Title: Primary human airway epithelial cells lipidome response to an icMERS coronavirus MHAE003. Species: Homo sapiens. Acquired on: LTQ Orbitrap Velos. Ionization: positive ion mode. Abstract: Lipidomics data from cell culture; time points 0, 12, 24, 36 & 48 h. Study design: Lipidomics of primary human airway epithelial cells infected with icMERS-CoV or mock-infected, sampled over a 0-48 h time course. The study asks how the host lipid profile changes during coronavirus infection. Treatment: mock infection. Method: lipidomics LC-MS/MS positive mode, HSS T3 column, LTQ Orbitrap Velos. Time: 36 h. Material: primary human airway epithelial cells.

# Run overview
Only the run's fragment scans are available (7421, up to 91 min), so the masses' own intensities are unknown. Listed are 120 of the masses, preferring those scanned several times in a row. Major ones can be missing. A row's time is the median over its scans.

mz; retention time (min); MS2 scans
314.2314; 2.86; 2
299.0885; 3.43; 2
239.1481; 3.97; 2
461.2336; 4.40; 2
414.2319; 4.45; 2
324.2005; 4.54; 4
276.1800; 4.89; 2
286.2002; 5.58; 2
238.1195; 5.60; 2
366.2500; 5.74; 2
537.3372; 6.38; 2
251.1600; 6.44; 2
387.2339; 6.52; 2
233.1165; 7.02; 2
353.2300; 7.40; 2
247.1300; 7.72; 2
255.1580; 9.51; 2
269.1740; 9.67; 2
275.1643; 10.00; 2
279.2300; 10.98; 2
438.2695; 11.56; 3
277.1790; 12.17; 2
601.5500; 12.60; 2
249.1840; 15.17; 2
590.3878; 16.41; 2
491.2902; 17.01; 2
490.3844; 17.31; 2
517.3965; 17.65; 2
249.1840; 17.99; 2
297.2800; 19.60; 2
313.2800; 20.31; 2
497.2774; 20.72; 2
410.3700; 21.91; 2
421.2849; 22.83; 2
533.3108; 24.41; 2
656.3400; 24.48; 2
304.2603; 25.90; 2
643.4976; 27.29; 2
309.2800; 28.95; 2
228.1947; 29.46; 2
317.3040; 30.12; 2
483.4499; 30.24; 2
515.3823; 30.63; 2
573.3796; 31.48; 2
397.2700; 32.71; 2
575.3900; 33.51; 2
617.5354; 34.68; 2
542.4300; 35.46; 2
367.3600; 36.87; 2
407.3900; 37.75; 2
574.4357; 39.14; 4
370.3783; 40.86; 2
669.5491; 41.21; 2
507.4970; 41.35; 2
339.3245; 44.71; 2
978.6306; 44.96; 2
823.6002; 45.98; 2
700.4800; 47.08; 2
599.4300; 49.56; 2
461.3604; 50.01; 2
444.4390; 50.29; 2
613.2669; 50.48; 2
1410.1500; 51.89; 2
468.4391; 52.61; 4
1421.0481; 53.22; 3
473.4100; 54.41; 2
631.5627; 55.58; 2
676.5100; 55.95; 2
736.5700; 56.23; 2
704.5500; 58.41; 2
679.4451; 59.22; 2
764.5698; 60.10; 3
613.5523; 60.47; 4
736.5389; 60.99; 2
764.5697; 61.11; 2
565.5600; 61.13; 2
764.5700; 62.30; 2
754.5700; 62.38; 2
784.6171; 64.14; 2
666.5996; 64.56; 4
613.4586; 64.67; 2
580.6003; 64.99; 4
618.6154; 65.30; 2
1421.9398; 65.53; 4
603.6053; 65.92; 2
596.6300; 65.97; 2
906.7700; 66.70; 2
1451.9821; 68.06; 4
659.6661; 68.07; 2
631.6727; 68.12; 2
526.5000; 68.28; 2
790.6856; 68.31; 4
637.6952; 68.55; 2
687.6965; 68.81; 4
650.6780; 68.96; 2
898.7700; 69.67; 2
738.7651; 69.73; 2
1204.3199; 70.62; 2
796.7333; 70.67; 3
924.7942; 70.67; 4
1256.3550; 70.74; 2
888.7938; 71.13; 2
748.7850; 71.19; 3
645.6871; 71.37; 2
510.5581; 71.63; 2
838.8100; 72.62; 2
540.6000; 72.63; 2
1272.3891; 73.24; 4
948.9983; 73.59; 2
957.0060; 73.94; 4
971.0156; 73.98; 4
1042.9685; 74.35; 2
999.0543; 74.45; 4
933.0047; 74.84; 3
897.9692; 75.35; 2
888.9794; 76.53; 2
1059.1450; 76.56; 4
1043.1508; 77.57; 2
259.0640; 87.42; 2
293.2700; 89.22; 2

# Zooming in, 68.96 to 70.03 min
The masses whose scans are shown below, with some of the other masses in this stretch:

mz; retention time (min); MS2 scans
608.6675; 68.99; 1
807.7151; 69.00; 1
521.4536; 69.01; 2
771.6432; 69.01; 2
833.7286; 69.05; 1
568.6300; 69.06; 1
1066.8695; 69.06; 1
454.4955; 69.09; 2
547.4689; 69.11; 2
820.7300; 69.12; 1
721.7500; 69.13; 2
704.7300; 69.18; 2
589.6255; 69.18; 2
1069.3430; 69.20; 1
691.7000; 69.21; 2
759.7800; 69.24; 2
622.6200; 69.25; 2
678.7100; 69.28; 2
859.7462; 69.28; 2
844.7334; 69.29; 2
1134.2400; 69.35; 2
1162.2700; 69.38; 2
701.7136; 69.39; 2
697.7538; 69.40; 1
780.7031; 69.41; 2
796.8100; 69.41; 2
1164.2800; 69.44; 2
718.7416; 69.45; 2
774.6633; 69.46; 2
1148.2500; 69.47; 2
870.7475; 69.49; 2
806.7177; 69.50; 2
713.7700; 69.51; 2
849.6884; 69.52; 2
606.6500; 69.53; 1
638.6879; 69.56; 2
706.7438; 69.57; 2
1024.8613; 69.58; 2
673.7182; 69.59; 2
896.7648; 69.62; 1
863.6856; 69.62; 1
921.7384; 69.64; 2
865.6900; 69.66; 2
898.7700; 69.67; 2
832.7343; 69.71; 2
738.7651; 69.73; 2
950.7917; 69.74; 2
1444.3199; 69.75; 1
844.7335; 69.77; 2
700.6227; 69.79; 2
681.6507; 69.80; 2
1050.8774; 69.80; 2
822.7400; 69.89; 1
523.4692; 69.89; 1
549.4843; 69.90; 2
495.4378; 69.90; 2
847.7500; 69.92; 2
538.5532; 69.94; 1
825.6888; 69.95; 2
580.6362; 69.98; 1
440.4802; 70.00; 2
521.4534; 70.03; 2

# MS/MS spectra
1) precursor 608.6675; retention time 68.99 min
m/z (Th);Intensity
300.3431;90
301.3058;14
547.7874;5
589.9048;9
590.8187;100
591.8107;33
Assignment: Best ion formula, uncertain: C41H86NO+.

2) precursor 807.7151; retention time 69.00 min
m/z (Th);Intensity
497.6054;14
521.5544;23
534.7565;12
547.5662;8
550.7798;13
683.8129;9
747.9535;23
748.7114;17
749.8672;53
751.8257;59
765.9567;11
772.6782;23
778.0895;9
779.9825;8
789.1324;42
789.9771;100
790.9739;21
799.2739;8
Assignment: Best ion formula, uncertain: C49H95N2O6+. This ion alone may not settle the call.

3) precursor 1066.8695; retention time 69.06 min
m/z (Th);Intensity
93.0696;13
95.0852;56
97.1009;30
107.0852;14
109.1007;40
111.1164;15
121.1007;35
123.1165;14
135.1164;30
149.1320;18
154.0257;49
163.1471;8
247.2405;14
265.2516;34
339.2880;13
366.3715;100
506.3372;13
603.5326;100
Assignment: By mass alone: 149.1320 C11H17+, 135.1164 C10H15+, 123.1165 C9H15+, 121.1007 C9H13+, 111.1164 C8H15+, 109.1007 C8H13+, 107.0852 C8H11+, 97.1009 C7H13+, 95.0852 C7H11+, 93.0696 C7H9+. Formula: undetermined. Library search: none.

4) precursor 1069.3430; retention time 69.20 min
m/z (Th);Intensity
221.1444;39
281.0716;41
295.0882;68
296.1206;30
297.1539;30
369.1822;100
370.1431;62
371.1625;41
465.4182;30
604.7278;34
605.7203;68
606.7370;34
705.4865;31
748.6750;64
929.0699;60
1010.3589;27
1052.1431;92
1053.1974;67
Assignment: Reads as siloxane background ion. This scan alone may not settle the call. Estimated probability 0.93.

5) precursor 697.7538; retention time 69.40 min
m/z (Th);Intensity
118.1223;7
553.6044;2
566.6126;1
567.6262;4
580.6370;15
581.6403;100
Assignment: Reads as inorganic or metal-containing ion. Estimated probability 0.80.

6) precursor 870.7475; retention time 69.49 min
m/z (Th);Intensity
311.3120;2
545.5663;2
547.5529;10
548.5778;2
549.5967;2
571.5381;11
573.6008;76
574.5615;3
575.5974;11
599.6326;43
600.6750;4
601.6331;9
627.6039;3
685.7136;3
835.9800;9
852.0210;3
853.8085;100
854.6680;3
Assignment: Best ion formula, uncertain: C55H100NO6+. This scan alone may not settle the call.

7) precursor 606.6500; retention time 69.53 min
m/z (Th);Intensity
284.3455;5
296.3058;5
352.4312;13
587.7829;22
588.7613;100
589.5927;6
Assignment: Reads as inorganic or metal-containing ion. This scan alone may not settle the call. Estimated probability 0.74.

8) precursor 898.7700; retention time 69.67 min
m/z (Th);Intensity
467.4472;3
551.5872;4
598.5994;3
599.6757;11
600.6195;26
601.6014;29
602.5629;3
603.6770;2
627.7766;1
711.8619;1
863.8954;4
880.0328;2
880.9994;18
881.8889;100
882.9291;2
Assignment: Best ion formula, uncertain: C57H102NO6+. The selected precursor is its M+2 isotope peak.

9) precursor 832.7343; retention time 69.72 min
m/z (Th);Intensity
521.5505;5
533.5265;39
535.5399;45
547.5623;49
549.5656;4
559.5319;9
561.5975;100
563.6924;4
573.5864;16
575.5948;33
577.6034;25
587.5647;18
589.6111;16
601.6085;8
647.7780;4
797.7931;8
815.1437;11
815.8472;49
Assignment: Best ion formula, uncertain: C52H98NO6+. Estimated probability 0.81.
Assigned peaks:
533.5265 = C36H69O2+
535.5399 = C36H71O2+
561.5975 = C39H77O+
587.5647 = C39H73NO2+•

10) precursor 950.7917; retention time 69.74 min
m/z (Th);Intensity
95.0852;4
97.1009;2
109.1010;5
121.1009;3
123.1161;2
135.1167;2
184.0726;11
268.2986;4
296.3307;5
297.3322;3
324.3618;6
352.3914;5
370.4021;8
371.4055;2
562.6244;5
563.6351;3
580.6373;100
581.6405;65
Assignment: Best ion formula, uncertain: C57H108NO9+. This scan alone may not settle the call. Estimated probability 0.58.
Assigned peaks:
109.1010 = C8H13+
296.3307 = C20H42N+
324.3618 = C22H46N+
352.3914 = C24H50N+
370.4021 = C24H52NO+
562.6244 = C39H80N+
580.6373 = C39H82NO+

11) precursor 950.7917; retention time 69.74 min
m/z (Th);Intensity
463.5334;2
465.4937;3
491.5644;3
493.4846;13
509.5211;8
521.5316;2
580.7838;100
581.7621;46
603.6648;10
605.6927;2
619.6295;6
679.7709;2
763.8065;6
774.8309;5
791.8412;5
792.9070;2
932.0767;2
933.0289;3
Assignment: Best ion formula, uncertain: C57H108NO9+. This scan alone may not settle the call.

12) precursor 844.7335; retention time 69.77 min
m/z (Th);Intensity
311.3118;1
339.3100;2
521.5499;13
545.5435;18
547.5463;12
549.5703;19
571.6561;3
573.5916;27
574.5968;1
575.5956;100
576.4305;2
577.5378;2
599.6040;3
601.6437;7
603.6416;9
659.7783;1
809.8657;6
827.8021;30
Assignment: Best ion formula, uncertain: C53H98NO6+. Estimated probability 0.60.
Assigned peaks:
547.5463 = C37H71O2+
573.5916 = C40H77O+
603.6416 = C42H83O+

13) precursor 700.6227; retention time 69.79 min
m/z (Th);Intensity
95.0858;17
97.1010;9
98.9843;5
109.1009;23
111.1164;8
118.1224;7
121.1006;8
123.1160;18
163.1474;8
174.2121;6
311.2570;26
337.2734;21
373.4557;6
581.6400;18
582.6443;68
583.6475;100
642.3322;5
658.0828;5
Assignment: By mass alone: 163.1474 C12H19+, 123.1160 C9H15+, 121.1006 C9H13+, 118.1224 C6H16NO+, 111.1164 C8H15+, 109.1009 C8H13+, 97.1010 C7H13+, 95.0858 C7H11+. Formula: undetermined. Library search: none.

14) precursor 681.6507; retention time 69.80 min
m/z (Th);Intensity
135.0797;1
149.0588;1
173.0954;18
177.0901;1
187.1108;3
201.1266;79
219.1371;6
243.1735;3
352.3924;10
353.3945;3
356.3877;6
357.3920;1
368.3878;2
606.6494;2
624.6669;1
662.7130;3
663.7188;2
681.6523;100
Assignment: Formula candidates: C42H85N2O4+, score 0.18. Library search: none.

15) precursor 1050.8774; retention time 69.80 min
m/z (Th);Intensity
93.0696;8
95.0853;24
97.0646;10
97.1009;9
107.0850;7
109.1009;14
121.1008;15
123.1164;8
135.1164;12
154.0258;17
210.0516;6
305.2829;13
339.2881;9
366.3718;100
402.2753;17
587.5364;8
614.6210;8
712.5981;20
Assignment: By mass alone: 135.1164 C10H15+, 123.1164 C9H15+, 121.1008 C9H13+, 109.1009 C8H13+, 107.0850 C8H11+, 97.1009 C7H13+, 95.0853 C7H11+, 93.0696 C7H9+. Formula: undetermined. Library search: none.

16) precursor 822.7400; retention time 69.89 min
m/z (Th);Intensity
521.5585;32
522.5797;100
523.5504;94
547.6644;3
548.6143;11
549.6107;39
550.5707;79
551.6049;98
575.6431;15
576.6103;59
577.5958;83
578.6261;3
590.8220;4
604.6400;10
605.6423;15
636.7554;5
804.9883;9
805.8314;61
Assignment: Best ion formula, uncertain: C51H98NO6+. The selected precursor is its M+2 isotope peak.

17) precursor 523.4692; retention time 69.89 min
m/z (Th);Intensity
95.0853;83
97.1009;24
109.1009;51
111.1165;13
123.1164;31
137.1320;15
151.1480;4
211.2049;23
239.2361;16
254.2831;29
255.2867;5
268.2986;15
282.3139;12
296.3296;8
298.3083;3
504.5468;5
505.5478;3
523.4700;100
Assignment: Best ion formula, uncertain: C33H63O4+.
Assigned peaks:
95.0853 = C7H11+
97.1009 = C7H13+
109.1009 = C8H13+
111.1165 = C8H15+
123.1164 = C9H15+
137.1320 = C10H17+
151.1480 = C11H19+
211.2049 = C14H27O+
239.2361 = C16H31O+
523.4700 = C33H63O4+ (precursor)

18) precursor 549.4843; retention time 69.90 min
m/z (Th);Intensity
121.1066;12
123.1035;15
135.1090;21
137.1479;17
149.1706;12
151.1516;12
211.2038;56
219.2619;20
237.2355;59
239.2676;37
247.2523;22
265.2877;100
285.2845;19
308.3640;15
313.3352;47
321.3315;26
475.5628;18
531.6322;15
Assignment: Best ion formula, uncertain: C35H65O4+.

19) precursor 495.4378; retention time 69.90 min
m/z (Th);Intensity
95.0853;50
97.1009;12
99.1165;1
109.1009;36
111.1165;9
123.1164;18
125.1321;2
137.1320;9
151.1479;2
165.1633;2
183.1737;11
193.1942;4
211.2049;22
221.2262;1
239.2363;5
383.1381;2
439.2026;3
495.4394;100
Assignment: Best ion formula, uncertain: C31H59O4+.
Assigned peaks:
95.0853 = C7H11+
97.1009 = C7H13+
109.1009 = C8H13+
111.1165 = C8H15+
123.1164 = C9H15+
137.1320 = C10H17+
151.1479 = C11H19+
165.1633 = C12H21+
183.1737 = C12H23O+
193.1942 = C14H25+
211.2049 = C14H27O+
239.2363 = C16H31O+
495.4394 = C31H59O4+ (precursor)

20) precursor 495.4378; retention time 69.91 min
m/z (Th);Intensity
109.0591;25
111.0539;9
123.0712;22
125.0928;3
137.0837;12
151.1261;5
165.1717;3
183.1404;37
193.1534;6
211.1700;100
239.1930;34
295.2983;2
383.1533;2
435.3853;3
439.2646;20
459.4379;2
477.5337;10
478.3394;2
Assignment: Best ion formula, uncertain: C31H59O4+.

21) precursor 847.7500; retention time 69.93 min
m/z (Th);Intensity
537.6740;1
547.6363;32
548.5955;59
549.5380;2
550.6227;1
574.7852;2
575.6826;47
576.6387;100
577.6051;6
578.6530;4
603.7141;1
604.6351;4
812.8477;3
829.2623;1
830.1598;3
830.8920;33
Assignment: Best ion formula, uncertain: C53H100NO6+. The selected precursor is its M+1 isotope peak.

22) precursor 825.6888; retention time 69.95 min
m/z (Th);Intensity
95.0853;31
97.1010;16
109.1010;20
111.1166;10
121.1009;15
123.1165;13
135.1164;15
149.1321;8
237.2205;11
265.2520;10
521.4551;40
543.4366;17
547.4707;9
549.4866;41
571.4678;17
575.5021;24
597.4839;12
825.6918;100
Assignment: C51H94NaO6+; most likely C51H94O6 as [M+Na]+. No structure assigned. Estimated probability 0.89.
Assigned peaks:
95.0853 = C7H11+
97.1010 = C7H13+
109.1010 = C8H13+
111.1166 = C8H15+
121.1009 = C9H13+
123.1165 = C9H15+
135.1164 = C10H15+
149.1321 = C11H17+
237.2205 = C16H29O+
265.2520 = C18H33O+
597.4839 = C37H66NaO4+
825.6918 = C51H94NaO6+ (precursor)

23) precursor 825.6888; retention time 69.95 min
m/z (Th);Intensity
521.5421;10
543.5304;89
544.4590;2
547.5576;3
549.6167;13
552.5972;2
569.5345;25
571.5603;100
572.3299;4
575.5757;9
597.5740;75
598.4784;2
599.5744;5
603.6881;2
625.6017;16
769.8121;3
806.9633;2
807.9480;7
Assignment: C51H94NaO6+; most likely C51H94O6 as [M+Na]+. No structure assigned. This scan alone may not settle the call. Estimated probability 0.83.
Assigned peaks:
543.5304 = C34H71O4+
571.5603 = C36H75O4+

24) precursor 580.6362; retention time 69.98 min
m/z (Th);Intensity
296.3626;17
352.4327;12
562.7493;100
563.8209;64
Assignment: Reads as inorganic or metal-containing ion. This scan alone may not settle the call. Estimated probability 0.78.

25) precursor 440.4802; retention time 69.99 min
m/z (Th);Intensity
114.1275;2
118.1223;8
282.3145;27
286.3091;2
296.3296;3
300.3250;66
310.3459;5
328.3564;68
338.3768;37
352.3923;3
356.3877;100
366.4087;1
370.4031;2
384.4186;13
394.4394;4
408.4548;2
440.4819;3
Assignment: Best ion formula, uncertain: C29H62NO+. This scan alone may not settle the call. Estimated probability 0.87.
Assigned peaks:
118.1223 = C6H16NO+
282.3145 = C19H40N+
300.3250 = C19H42NO+
310.3459 = C21H44N+
328.3564 = C21H46NO+
338.3768 = C23H48N+
356.3877 = C23H50NO+ (loss of C6H12)
384.4186 = C25H54NO+ (loss of C4H8)
440.4819 = C29H62NO+ (precursor)

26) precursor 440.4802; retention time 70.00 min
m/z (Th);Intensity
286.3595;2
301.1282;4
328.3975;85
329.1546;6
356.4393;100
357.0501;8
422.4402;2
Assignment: Best ion formula, uncertain: C29H62NO+.

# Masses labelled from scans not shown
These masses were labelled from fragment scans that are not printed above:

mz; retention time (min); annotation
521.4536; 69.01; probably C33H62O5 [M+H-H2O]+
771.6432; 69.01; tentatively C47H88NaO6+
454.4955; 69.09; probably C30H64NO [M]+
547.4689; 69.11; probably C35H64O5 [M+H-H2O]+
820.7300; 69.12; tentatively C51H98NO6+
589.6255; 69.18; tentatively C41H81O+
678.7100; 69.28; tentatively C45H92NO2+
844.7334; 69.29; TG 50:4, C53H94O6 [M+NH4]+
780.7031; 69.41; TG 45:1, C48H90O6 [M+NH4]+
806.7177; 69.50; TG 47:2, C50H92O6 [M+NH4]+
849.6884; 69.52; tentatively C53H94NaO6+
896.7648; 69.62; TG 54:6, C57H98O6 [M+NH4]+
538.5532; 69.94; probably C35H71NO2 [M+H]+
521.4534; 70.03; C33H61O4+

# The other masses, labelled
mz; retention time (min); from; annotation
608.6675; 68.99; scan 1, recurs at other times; tentatively C41H86NO+ (perhaps background, or a peak's tail)
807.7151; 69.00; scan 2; tentatively C49H95N2O6+
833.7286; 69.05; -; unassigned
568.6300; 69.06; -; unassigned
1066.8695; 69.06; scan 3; unassigned
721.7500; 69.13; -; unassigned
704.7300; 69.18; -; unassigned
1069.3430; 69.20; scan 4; probably a siloxane background ion
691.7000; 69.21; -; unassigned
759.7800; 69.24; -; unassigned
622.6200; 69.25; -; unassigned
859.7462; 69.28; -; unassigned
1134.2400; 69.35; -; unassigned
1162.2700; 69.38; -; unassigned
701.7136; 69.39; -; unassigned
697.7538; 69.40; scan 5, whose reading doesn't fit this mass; unassigned
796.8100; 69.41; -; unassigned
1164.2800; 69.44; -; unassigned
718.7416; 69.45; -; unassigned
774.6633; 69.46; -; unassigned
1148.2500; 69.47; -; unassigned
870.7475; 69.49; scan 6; tentatively C55H100NO6+
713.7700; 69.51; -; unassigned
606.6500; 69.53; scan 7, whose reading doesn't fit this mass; unassigned
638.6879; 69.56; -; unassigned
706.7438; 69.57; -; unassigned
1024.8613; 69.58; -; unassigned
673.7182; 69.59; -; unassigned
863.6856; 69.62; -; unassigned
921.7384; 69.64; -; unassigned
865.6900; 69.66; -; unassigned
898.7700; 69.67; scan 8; perhaps an isotope peak of C57H102NO6+
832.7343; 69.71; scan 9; tentatively C52H98NO6+
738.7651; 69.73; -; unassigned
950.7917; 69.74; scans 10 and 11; tentatively C57H108NO9+
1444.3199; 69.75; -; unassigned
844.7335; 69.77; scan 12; tentatively C53H98NO6+
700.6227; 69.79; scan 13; unassigned
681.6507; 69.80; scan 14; unassigned
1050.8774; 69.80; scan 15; unassigned
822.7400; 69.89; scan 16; perhaps an isotope peak of C51H98NO6+
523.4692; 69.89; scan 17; tentatively C33H63O4+
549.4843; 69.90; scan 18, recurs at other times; tentatively C35H65O4+ (perhaps background, or a peak's tail)
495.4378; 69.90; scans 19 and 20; tentatively C31H59O4+
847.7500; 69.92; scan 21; perhaps an isotope peak of C53H100NO6+
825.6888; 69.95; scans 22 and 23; probably C51H94O6 [M+Na]+
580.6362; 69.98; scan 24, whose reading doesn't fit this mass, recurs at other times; unassigned (perhaps background, or a peak's tail)
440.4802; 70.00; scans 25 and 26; tentatively C29H62NO+